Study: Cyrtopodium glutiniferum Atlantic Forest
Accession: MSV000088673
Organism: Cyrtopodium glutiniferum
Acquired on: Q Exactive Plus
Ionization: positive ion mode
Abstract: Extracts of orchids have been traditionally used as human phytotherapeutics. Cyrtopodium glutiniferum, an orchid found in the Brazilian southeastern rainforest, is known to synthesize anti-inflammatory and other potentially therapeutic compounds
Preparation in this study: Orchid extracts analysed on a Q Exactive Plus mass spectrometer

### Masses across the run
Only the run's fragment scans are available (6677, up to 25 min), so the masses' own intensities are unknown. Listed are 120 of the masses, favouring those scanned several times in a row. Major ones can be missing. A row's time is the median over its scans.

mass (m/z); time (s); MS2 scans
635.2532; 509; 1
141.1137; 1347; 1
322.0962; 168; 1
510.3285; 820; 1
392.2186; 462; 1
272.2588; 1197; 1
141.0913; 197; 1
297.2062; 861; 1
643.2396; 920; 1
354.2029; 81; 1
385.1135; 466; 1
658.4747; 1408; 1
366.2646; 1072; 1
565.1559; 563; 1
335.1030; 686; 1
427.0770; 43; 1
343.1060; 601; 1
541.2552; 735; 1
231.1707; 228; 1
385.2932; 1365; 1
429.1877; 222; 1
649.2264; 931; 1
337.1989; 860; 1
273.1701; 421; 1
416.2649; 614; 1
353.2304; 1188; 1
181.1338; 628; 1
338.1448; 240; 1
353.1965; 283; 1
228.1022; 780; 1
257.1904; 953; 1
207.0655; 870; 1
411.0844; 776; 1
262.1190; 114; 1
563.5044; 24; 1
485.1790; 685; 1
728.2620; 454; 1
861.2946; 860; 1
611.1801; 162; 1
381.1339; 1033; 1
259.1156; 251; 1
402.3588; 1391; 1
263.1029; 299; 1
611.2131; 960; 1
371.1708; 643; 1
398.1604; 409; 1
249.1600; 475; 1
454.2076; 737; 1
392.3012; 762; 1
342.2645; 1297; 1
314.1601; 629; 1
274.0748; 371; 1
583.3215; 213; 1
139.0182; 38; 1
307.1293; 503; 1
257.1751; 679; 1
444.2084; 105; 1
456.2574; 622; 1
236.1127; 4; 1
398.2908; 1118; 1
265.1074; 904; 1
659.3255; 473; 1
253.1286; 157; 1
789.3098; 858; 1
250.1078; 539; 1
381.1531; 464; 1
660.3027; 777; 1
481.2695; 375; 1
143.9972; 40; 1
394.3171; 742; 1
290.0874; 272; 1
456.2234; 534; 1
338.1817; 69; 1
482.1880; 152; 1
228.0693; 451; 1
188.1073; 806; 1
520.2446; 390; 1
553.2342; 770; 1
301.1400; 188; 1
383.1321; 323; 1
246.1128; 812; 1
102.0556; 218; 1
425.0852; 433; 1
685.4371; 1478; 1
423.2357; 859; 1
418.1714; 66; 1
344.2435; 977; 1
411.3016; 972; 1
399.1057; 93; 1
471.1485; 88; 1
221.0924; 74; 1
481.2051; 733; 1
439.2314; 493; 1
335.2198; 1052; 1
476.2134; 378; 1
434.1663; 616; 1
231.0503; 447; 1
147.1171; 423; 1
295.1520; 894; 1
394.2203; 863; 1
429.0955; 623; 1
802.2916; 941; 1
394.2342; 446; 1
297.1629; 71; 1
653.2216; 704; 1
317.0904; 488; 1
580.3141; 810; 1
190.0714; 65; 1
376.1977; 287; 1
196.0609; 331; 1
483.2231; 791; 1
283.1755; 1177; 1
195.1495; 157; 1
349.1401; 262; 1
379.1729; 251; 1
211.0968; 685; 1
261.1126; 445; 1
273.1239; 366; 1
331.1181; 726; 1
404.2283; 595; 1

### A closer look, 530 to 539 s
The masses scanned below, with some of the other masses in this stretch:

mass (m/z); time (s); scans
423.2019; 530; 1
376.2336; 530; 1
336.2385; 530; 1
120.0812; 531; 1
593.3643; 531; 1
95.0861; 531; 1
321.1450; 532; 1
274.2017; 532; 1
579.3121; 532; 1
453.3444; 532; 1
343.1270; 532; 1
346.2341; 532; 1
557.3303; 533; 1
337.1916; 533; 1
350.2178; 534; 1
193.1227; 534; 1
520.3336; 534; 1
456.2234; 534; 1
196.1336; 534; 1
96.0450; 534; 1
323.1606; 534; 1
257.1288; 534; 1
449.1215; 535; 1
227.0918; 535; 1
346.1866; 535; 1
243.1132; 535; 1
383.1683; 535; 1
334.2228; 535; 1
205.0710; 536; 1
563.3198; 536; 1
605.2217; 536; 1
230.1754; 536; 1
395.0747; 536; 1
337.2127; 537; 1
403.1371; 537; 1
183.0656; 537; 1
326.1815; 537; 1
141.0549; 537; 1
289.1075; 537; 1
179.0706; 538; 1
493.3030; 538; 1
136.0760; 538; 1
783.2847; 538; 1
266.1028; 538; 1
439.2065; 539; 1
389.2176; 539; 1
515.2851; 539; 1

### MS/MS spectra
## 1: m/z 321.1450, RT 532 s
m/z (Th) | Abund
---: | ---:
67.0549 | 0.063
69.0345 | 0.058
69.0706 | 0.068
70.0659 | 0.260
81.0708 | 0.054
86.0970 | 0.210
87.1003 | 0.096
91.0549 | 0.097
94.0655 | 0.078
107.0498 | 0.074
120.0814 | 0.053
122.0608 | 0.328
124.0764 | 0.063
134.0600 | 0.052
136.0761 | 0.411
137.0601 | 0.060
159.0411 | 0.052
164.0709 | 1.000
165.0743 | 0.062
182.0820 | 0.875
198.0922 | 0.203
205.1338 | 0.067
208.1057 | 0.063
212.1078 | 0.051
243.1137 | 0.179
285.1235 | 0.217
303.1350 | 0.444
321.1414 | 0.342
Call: Ion formula C16H21N2O5+; adduct and structure open. A better scan would help confirm this. Estimated probability 0.96.
Assigned peaks:
- 67.0549: C5H7+
- 69.0345: C4H5O+
- 69.0706: C5H9+
- 70.0659: C4H8N+
- 81.0708: C6H9+
- 86.0970: C5H12N+
- 91.0549: C7H7+
- 94.0655: C6H8N+
- 107.0498: C7H7O+
- 120.0814: C8H10N+
- 122.0608: C7H8NO+ (loss of C9H13NO4)
- 124.0764: C7H10NO+ (loss of C9H11NO4)
- 134.0600: C8H8NO+ (loss of C8H13NO4)
- 136.0761: C8H10NO+ (loss of C8H11NO4)
- 137.0601: C8H9O2+ (loss of C8H12N2O3)
- 159.0411: C5H7N2O4+ (loss of C11H14O)
- 164.0709: C9H10NO2+ (loss of C7H11NO3)
- 182.0820: C9H12NO3+ (loss of C7H9NO2)
- 198.0922: C13H12NO+ (loss of C3H9NO4)
- 205.1338: C12H17N2O+ (loss of C4H4O4)
- 212.1078: C14H14NO+ (loss of C2H7NO4)
- 243.1137: C14H15N2O2+ (loss of C2H6O3)
- 303.1350: C16H19N2O4+ (loss of H2O)

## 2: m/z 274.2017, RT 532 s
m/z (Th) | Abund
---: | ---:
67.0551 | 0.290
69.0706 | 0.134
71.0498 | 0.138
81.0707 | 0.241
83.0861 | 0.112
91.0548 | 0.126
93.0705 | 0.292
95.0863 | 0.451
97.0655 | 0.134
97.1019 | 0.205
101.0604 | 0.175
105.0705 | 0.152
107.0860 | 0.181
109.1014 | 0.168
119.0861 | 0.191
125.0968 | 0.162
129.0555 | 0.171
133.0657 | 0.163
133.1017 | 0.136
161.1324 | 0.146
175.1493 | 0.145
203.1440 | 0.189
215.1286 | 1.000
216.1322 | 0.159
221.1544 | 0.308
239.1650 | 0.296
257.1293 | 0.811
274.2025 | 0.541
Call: Likely formula C14H24O4 ([M+NH4]+, ion C14H28NO4+). Estimated probability 0.85.
Assigned peaks:
- 67.0551: C5H7+
- 69.0706: C5H9+
- 71.0498: C4H7O+
- 81.0707: C6H9+ (loss of C8H19NO4)
- 83.0861: C6H11+ (loss of C8H17NO4)
- 91.0548: C7H7+
- 93.0705: C7H9+
- 95.0863: C7H11+ (loss of C7H17NO4)
- 97.0655: C6H9O+ (loss of C8H19NO3)
- 97.1019: C7H13+ (loss of C7H15NO4)
- 101.0604: C5H9O2+ (loss of C9H19NO2)
- 105.0705: C8H9+
- 107.0860: C8H11+
- 109.1014: C8H13+ (loss of C6H15NO4)
- 119.0861: C9H11+
- 125.0968: C8H13O+ (loss of C6H15NO3)
- 129.0555: C6H9O3+ (loss of C8H19NO)
- 133.0657: C9H9O+
- 133.1017: C10H13+
- 161.1324: C12H17+
- 175.1493: C13H19+
- 203.1440: C14H19O+
- 215.1286: C11H19O4+ (loss of C3H9N)
- 221.1544: C14H21O2+ (loss of 2 H2O + NH3)
- 239.1650: C14H23O3+ (loss of H2O + NH3)
- 274.2025: C14H28NO4+ precursor

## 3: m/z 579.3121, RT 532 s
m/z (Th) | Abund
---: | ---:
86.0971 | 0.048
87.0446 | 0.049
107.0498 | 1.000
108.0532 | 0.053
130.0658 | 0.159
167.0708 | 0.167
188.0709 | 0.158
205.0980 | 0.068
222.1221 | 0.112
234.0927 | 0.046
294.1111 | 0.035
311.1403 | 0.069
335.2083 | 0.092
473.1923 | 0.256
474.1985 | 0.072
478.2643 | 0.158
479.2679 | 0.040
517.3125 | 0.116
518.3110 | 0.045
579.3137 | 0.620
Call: Likely formula C25H44N6O8 ([M+Na]+, ion C25H44N6NaO8+). Estimated probability 0.87. Class: Polypeptides. This ion alone may not settle the call.
Assigned peaks:
- 86.0971: C5H12N+
- 87.0446: C4H7O2+
- 107.0498: C7H7O+
- 130.0658: C9H8N+
- 167.0708: C9H11O3+
- 188.0709: C11H10NO2+
- 205.0980: C11H13N2O2+
- 222.1221: C9H17N3NaO2+
- 234.0927: C16H12NO+
- 311.1403: C18H19N2O3+
- 517.3125: C24H42N6NaO5+ (loss of CH2O3)
- 579.3137: C25H44N6NaO8+ precursor

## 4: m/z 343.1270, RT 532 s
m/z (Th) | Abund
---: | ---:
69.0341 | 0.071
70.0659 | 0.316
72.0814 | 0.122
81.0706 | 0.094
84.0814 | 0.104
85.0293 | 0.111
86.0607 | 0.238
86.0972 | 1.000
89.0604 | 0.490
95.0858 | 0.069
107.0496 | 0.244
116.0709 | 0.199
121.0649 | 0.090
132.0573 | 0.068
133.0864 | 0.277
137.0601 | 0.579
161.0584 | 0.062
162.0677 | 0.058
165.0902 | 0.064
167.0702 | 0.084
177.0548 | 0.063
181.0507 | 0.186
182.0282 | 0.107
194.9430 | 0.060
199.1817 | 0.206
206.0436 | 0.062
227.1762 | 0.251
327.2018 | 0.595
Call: Fragments with one fitting formula: 133.0864 C6H13O3+, 116.0709 C5H10NO2+, 107.0496 C7H7O+, 95.0858 C7H11+, 89.0604 C4H9O2+, 86.0972 C5H12N+, 86.0607 C4H8NO+, 85.0293 C4H5O2+, 84.0814 C5H10N+, 81.0706 C6H9+, 72.0814 C4H10N+, 70.0659 C4H8N+, 69.0341 C4H5O+. Possible markers: 133.0864 (polyethylene glycol unit), 89.0604 (polyethylene glycol unit), 86.0972 (leucine or isoleucine immonium).

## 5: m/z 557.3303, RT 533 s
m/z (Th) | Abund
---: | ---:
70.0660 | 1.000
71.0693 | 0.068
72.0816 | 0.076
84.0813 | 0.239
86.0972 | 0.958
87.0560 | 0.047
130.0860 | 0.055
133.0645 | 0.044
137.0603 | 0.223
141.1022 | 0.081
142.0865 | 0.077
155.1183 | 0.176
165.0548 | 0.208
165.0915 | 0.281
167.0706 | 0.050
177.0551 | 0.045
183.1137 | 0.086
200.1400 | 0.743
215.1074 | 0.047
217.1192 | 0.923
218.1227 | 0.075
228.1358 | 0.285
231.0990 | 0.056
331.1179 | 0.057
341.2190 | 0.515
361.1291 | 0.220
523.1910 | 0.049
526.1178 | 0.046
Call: Appears at about the same time as scan 3, and together they fit one molecule, C25H44N6O8, as [M+Na]+ there and [M+H]+ here. That would make the ion C25H45N6O8+.
Assigned peaks:
- 70.0660: C4H8N+
- 72.0816: C4H10N+
- 84.0813: C5H10N+
- 86.0972: C5H12N+
- 87.0560: C3H7N2O+
- 137.0603: C8H9O2+
- 141.1022: C7H13N2O+
- 142.0865: C7H12NO2+
- 155.1183: C8H15N2O+
- 165.0548: C9H9O3+
- 165.0915: C10H13O2+
- 167.0706: C9H11O3+
- 177.0551: C10H9O3+
- 183.1137: C9H15N2O2+
- 200.1400: C9H18N3O2+
- 215.1074: C14H15O2+
- 217.1192: C9H17N2O4+
- 228.1358: C10H18N3O3+
- 231.0990: C9H15N2O5+
- 341.2190: C15H33O8+

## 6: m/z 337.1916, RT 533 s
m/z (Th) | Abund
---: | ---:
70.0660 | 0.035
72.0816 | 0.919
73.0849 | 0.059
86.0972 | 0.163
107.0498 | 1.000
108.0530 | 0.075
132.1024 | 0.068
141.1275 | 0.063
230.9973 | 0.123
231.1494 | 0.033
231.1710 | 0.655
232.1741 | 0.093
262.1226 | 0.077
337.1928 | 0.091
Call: Fragments with one fitting formula: 132.1024 C6H14NO2+, 107.0498 C7H7O+, 86.0972 C5H12N+, 72.0816 C4H10N+. Possible markers: 86.0972 (leucine or isoleucine immonium).

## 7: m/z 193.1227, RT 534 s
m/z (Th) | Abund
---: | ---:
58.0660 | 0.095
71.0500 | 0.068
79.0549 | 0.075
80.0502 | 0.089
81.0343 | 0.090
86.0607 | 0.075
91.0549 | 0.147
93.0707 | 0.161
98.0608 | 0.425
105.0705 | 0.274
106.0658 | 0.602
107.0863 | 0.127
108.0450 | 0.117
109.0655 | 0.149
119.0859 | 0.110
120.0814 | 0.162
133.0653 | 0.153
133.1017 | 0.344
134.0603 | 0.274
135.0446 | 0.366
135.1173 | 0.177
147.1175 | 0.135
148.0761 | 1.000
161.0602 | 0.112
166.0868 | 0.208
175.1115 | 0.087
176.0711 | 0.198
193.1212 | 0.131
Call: Mass differences fit CH2O2 to 147.1175, C2H4O2 to 133.1017. Fragments with one fitting formula: 148.0761 C9H10NO+, 147.1175 C11H15+, 135.1173 C10H15+, 134.0603 C8H8NO+, 133.1017 C10H13+, 120.0814 C8H10N+, 119.0859 C9H11+, 109.0655 C7H9O+, 107.0863 C8H11+, 105.0705 C8H9+, 93.0707 C7H9+, 91.0549 C7H7+, 81.0343 C5H5O+, 79.0549 C6H7+, 71.0500 C4H7O+. Possible markers: 120.0814 (phenylalanine immonium).

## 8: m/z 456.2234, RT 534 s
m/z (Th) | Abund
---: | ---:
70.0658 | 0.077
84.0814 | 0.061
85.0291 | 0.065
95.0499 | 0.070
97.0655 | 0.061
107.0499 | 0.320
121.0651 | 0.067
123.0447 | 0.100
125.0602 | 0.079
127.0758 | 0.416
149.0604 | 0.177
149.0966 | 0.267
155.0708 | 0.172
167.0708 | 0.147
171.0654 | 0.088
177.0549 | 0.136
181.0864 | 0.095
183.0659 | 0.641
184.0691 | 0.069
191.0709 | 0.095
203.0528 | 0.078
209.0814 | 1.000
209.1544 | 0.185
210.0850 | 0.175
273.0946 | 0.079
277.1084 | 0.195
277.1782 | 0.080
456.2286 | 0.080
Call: Fragments with one fitting formula: 155.0708 C8H11O3+, 149.0966 C10H13O+, 127.0758 C7H11O2+, 125.0602 C7H9O2+, 123.0447 C7H7O2+, 121.0651 C8H9O+, 107.0499 C7H7O+, 97.0655 C6H9O+, 95.0499 C6H7O+, 85.0291 C4H5O2+, 84.0814 C5H10N+, 70.0658 C4H8N+.

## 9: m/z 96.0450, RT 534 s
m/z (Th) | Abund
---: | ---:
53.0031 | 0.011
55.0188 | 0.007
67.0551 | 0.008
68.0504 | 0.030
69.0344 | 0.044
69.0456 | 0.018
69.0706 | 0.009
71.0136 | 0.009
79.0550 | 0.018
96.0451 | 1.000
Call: Mass differences fit HCN to 69.0344, CO to 68.0504. Fragments with one fitting formula: 69.0344 C4H5O+, 68.0504 C4H6N+.

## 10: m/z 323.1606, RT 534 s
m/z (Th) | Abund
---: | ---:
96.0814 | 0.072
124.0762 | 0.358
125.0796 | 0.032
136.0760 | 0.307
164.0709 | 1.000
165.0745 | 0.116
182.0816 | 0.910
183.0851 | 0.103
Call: Ion formula probably C16H23N2O5+. Estimated probability 0.51.
Assigned peaks:
- 96.0814: C6H10N+
- 124.0762: C7H10NO+ (loss of C9H13NO4)
- 136.0760: C8H10NO+ (loss of C8H13NO4)
- 164.0709: C9H10NO2+ (loss of C7H13NO3)
- 182.0816: C9H12NO3+ (loss of C7H11NO2)

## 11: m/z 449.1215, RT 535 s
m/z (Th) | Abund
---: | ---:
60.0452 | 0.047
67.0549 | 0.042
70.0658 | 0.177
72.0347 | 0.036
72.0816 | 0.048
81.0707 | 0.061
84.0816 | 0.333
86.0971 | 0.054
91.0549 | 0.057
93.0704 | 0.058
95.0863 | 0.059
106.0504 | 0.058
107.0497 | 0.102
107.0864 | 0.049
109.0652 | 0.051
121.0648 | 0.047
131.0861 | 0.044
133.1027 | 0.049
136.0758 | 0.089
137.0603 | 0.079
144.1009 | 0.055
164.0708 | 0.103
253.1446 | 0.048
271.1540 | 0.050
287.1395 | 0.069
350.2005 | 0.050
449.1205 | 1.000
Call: Fragments with one fitting formula: 131.0861 C10H11+, 109.0652 C7H9O+, 107.0864 C8H11+, 107.0497 C7H7O+, 106.0504 C3H8NO3+, 95.0863 C7H11+, 93.0704 C7H9+, 91.0549 C7H7+, 86.0971 C5H12N+, 84.0816 C5H10N+, 81.0707 C6H9+, 72.0816 C4H10N+, 70.0658 C4H8N+, 67.0549 C5H7+, 60.0452 C2H6NO+. Possible markers: 91.0549 (benzyl or tropylium), 86.0971 (leucine or isoleucine immonium), 84.0816 (lysine or pipecolate immonium).

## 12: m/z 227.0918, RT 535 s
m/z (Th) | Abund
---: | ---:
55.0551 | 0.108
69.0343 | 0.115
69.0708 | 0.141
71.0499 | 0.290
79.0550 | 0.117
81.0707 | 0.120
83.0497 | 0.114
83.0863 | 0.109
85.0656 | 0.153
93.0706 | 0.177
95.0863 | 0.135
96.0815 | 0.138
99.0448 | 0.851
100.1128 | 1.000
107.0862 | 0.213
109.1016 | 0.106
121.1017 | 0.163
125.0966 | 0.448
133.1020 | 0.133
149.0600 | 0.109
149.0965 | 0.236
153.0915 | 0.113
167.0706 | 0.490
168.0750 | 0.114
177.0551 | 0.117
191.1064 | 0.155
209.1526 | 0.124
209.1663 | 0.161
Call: Likely formula C11H14O5 ([M+H]+, ion C11H15O5+). Estimated probability 0.93.
Assigned peaks:
- 55.0551: C4H7+ (loss of C7H8O5)
- 69.0343: C4H5O+ (loss of C7H10O4)
- 69.0708: C5H9+ (loss of C6H6O5)
- 71.0499: C4H7O+ (loss of C7H8O4)
- 79.0550: C6H7+ (loss of C5H8O5)
- 81.0707: C6H9+ (loss of C5H6O5)
- 83.0497: C5H7O+ (loss of C6H8O4)
- 83.0863: C6H11+ (loss of C5H4O5)
- 85.0656: C5H9O+ (loss of C6H6O4)
- 93.0706: C7H9+ (loss of C4H6O5)
- 95.0863: C7H11+ (loss of C4H4O5)
- 99.0448: C5H7O2+ (loss of C6H8O3)
- 107.0862: C8H11+ (loss of C3H4O5)
- 109.1016: C8H13+ (loss of C3H2O5)
- 121.1017: C9H13+ (loss of C2H2O5)
- 125.0966: C8H13O+ (loss of C3H2O4)
- 149.0600: C9H9O2+ (loss of C2H6O3)
- 149.0965: C10H13O+ (loss of CH2O4)
- 153.0915: C9H13O2+ (loss of C2H2O3)
- 167.0706: C9H11O3+ (loss of C2H4O2)
- 177.0551: C10H9O3+

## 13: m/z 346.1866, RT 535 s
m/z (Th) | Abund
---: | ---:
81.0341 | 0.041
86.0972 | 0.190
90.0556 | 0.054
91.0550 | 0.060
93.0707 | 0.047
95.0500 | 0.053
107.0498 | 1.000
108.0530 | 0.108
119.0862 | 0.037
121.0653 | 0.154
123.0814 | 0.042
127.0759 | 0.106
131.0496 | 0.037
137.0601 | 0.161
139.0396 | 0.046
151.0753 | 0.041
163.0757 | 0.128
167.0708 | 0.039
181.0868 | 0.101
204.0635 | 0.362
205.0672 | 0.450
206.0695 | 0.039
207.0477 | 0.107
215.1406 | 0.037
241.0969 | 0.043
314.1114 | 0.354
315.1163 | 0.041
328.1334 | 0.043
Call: Ion formula probably C16H28NO7+. Estimated probability 0.65.
Assigned peaks:
- 81.0341: C5H5O+
- 91.0550: C7H7+
- 93.0707: C7H9+
- 95.0500: C6H7O+
- 107.0498: C7H7O+
- 121.0653: C8H9O+
- 123.0814: C8H11O+
- 127.0759: C7H11O2+
- 137.0601: C8H9O2+
- 139.0396: C7H7O3+
- 151.0753: C9H11O2+ (loss of C7H17NO5)
- 163.0757: C10H11O2+
- 181.0868: C10H13O3+ (loss of C6H15NO4)

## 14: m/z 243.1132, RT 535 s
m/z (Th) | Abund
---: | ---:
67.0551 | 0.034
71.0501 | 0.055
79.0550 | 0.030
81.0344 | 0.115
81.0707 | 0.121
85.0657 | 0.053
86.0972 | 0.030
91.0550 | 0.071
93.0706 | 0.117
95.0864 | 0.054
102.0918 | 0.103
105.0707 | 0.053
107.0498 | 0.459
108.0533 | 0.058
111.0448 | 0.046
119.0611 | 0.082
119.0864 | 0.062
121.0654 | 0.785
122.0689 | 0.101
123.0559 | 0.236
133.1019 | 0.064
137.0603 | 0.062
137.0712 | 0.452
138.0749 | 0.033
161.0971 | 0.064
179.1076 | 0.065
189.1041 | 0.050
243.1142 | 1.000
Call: Ion formula probably C14H15N2O2+. May be an in-source fragment. Estimated probability 0.79.
Assigned peaks:
- 67.0551: C5H7+ (loss of C9H8N2O2)
- 71.0501: C4H7O+ (loss of C10H8N2O)
- 81.0344: C5H5O+ (loss of C9H10N2O)
- 81.0707: C6H9+ (loss of C8H6N2O2)
- 85.0657: C5H9O+ (loss of C9H6N2O)
- 91.0550: C7H7+ (loss of C7H8N2O2)
- 93.0706: C7H9+ (loss of C7H6N2O2)
- 95.0864: C7H11+ (loss of C7H4N2O2)
- 105.0707: C8H9+ (loss of C6H6N2O2)
- 107.0498: C7H7O+ (loss of C7H8N2O)
- 111.0448: C6H7O2+ (loss of C8H8N2)
- 119.0611: C7H7N2+ (loss of C7H8O2)
- 119.0864: C9H11+ (loss of C5H4N2O2)
- 121.0654: C8H9O+ (loss of C6H6N2O)
- 123.0559: C6H7N2O+ (loss of C8H8O)
- 133.1019: C10H13+ (loss of C4H2N2O2)
- 137.0603: C8H9O2+ (loss of C6H6N2)
- 137.0712: C7H9N2O+ (loss of C7H6O)
- 161.0971: C11H13O+ (loss of C3H2N2O)
- 189.1041: C11H13N2O+ (loss of C3H2O)
- 243.1142: C14H15N2O2+ precursor

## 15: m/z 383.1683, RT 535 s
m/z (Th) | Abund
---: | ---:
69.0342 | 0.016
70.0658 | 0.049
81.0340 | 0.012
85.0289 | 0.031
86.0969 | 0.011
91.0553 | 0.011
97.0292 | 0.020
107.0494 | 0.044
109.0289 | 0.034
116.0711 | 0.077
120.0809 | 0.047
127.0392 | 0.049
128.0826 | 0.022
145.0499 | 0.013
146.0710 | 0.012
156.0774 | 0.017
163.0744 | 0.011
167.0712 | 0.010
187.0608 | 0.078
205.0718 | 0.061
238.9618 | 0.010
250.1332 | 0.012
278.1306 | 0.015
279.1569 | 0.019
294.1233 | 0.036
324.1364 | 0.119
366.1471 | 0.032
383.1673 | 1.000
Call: Fragments with one fitting formula: 167.0712 C9H11O3+, 156.0774 C6H10N3O2+, 128.0826 C5H10N3O+, 127.0392 C6H7O3+, 120.0809 C8H10N+, 116.0711 C5H10NO2+, 109.0289 C6H5O2+, 107.0494 C7H7O+, 97.0292 C5H5O2+, 86.0969 C5H12N+, 85.0289 C4H5O2+, 81.0340 C5H5O+, 70.0658 C4H8N+, 69.0342 C4H5O+. Possible markers: 120.0809 (phenylalanine immonium), 70.0658 (proline immonium).

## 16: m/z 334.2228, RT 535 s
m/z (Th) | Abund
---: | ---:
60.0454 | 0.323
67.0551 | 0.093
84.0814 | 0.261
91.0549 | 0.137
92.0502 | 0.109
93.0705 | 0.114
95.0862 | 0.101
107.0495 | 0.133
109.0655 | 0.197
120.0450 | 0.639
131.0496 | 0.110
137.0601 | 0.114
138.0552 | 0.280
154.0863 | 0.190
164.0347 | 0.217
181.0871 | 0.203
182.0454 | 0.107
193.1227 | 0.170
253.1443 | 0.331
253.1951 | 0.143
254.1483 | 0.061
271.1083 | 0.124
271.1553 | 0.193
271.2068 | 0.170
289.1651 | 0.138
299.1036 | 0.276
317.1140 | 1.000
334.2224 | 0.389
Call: Ion formula probably C16H32NO6+. This spectrum alone may not be enough to confirm it. Estimated probability 0.63.
Assigned peaks:
- 67.0551: C5H7+
- 91.0549: C7H7+
- 93.0705: C7H9+
- 95.0862: C7H11+
- 107.0495: C7H7O+
- 109.0655: C7H9O+
- 131.0496: C9H7O+
- 137.0601: C8H9O2+
- 154.0863: C8H12NO2+
- 181.0871: C10H13O3+
- 253.1443: C14H21O4+
- 271.1553: C14H23O5+
- 334.2224: C16H32NO6+ precursor

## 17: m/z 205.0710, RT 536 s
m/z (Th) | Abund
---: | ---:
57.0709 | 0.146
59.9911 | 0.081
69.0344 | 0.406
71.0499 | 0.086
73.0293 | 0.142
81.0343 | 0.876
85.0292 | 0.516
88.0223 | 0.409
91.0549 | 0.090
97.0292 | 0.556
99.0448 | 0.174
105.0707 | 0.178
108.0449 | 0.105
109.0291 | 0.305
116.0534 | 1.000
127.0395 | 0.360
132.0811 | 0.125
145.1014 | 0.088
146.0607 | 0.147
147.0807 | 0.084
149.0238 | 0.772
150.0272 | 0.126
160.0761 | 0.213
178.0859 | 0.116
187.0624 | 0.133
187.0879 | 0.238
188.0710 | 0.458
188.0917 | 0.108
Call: Ion formula C8H13O6+; adduct and structure open.

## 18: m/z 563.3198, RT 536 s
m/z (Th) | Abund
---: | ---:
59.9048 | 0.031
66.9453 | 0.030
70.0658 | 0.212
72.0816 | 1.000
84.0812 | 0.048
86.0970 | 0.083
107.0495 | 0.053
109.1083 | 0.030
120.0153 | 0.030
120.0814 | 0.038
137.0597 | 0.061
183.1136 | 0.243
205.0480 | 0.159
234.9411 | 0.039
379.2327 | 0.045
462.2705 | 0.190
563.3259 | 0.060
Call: Fragments with one fitting formula: 107.0495 C7H7O+, 86.0970 C5H12N+, 72.0816 C4H10N+, 70.0658 C4H8N+. Possible markers: 70.0658 (proline immonium).

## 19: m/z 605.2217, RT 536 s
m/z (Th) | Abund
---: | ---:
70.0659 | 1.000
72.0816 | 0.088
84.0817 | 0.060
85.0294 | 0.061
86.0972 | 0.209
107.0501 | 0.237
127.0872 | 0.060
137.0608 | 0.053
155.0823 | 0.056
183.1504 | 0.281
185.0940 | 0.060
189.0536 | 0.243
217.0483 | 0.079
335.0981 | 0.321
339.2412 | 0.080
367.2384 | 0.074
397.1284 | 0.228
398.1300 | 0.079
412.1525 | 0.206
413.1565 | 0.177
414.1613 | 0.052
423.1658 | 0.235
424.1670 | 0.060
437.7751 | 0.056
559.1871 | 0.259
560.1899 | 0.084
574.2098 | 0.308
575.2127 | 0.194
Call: Mass differences fit CH2O to 575.2127. Fragments with one fitting formula: 155.0823 C7H11N2O2+, 137.0608 C8H9O2+, 127.0872 C6H11N2O+, 107.0501 C7H7O+, 86.0972 C5H12N+, 84.0817 C5H10N+, 72.0816 C4H10N+, 70.0659 C4H8N+. Possible markers: 86.0972 (leucine or isoleucine immonium), 70.0659 (proline immonium).

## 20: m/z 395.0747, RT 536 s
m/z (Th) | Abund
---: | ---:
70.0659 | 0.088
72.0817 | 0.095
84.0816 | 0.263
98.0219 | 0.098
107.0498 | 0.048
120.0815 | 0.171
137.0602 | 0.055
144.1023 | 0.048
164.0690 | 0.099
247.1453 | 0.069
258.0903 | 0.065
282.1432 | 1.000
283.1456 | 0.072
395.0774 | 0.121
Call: Fragments with one fitting formula: 120.0815 C8H10N+, 84.0816 C5H10N+, 70.0659 C4H8N+. Possible markers: 120.0815 (phenylalanine immonium), 84.0816 (lysine or pipecolate immonium).

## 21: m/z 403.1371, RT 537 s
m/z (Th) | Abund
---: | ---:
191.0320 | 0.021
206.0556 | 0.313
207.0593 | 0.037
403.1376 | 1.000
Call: [M+Na]+ of C19H24O8; a weak lead is COc1cc(C(O)C(CO)Oc2c(OC)cc(CO)cc2OC)ccc1O or something close to it. Estimated probability 0.52.
Chance of each structure for C19H24O8 [M+Na]+:
- COc1cc(C(O)C(CO)Oc2c(OC)cc(CO)cc2OC)ccc1O 48%
- none of these 52%
Assigned peaks:
- 191.0320: C8H8NaO4+
- 206.0556: C9H11NaO4+•
- 403.1376: C19H24NaO8+ precursor

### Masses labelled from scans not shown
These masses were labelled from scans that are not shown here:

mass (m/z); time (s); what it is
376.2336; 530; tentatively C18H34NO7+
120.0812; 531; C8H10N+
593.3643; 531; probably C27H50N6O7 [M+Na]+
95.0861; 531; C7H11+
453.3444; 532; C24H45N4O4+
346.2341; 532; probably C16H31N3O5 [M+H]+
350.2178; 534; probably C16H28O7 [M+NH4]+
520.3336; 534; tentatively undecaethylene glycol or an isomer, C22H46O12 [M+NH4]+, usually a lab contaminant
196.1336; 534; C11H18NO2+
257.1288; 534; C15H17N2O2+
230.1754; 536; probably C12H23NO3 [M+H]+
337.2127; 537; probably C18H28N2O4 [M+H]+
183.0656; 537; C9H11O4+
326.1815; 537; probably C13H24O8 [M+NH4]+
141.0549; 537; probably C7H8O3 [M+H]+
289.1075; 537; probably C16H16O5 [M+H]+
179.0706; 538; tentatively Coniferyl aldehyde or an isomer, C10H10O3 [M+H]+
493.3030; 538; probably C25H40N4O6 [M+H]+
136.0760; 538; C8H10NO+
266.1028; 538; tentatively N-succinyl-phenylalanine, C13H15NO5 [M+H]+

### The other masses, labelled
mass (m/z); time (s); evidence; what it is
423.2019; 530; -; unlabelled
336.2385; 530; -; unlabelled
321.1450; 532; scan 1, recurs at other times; probably C16H21N2O5+ (perhaps background, or a peak's tail)
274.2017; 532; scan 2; probably C14H24O4 [M+NH4]+
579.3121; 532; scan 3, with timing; probably [M+Na]+ of the molecule that gives 557.3303 (C25H44N6O8)
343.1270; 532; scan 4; unlabelled
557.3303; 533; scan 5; probably C25H44N6O8 [M+H]+
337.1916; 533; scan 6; unlabelled
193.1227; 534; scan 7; unlabelled
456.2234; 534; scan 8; unlabelled
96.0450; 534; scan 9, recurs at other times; unlabelled (perhaps background, or a peak's tail)
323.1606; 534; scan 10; tentatively C16H23N2O5+
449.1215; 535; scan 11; unlabelled
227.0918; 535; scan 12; probably C11H14O5 [M+H]+
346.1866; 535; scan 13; tentatively C16H28NO7+
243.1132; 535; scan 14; tentatively C14H15N2O2+
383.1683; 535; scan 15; unlabelled
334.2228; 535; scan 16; tentatively C16H32NO6+
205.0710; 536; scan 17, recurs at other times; probably C8H13O6+ (perhaps background, or a peak's tail)
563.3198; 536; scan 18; unlabelled
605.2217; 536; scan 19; unlabelled
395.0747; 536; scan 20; unlabelled
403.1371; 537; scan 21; tentatively COc1cc(C(O)C(CO)Oc2c(OC)cc(CO)cc2OC)ccc1O or an isomer, C19H24O8 [M+Na]+
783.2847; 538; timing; probably [2M+Na]+ of the molecule that gives 403.1371 (tentatively COc1cc(C(O)C(CO)Oc2c(OC)cc(CO)cc2OC)ccc1O or an isomer)
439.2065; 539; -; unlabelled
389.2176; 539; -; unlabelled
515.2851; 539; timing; probably [M+Na]+ of the molecule that gives 493.3030 (C25H40N4O6)

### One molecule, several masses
- At 533 s, 2 masses probably come from one molecule, C25H44N6O8: 557.3303 [M+H]+ and 579.3121 [M+Na]+.
- At 537 s, 2 masses probably come from one molecule, tentatively COc1cc(C(O)C(CO)Oc2c(OC)cc(CO)cc2OC)ccc1O or an isomer (C19H24O8): 403.1371 [M+Na]+ and 783.2847 [2M+Na]+.
- At 538 s, 2 masses probably come from one molecule, C25H40N4O6: 493.3030 [M+H]+ and 515.2851 [M+Na]+.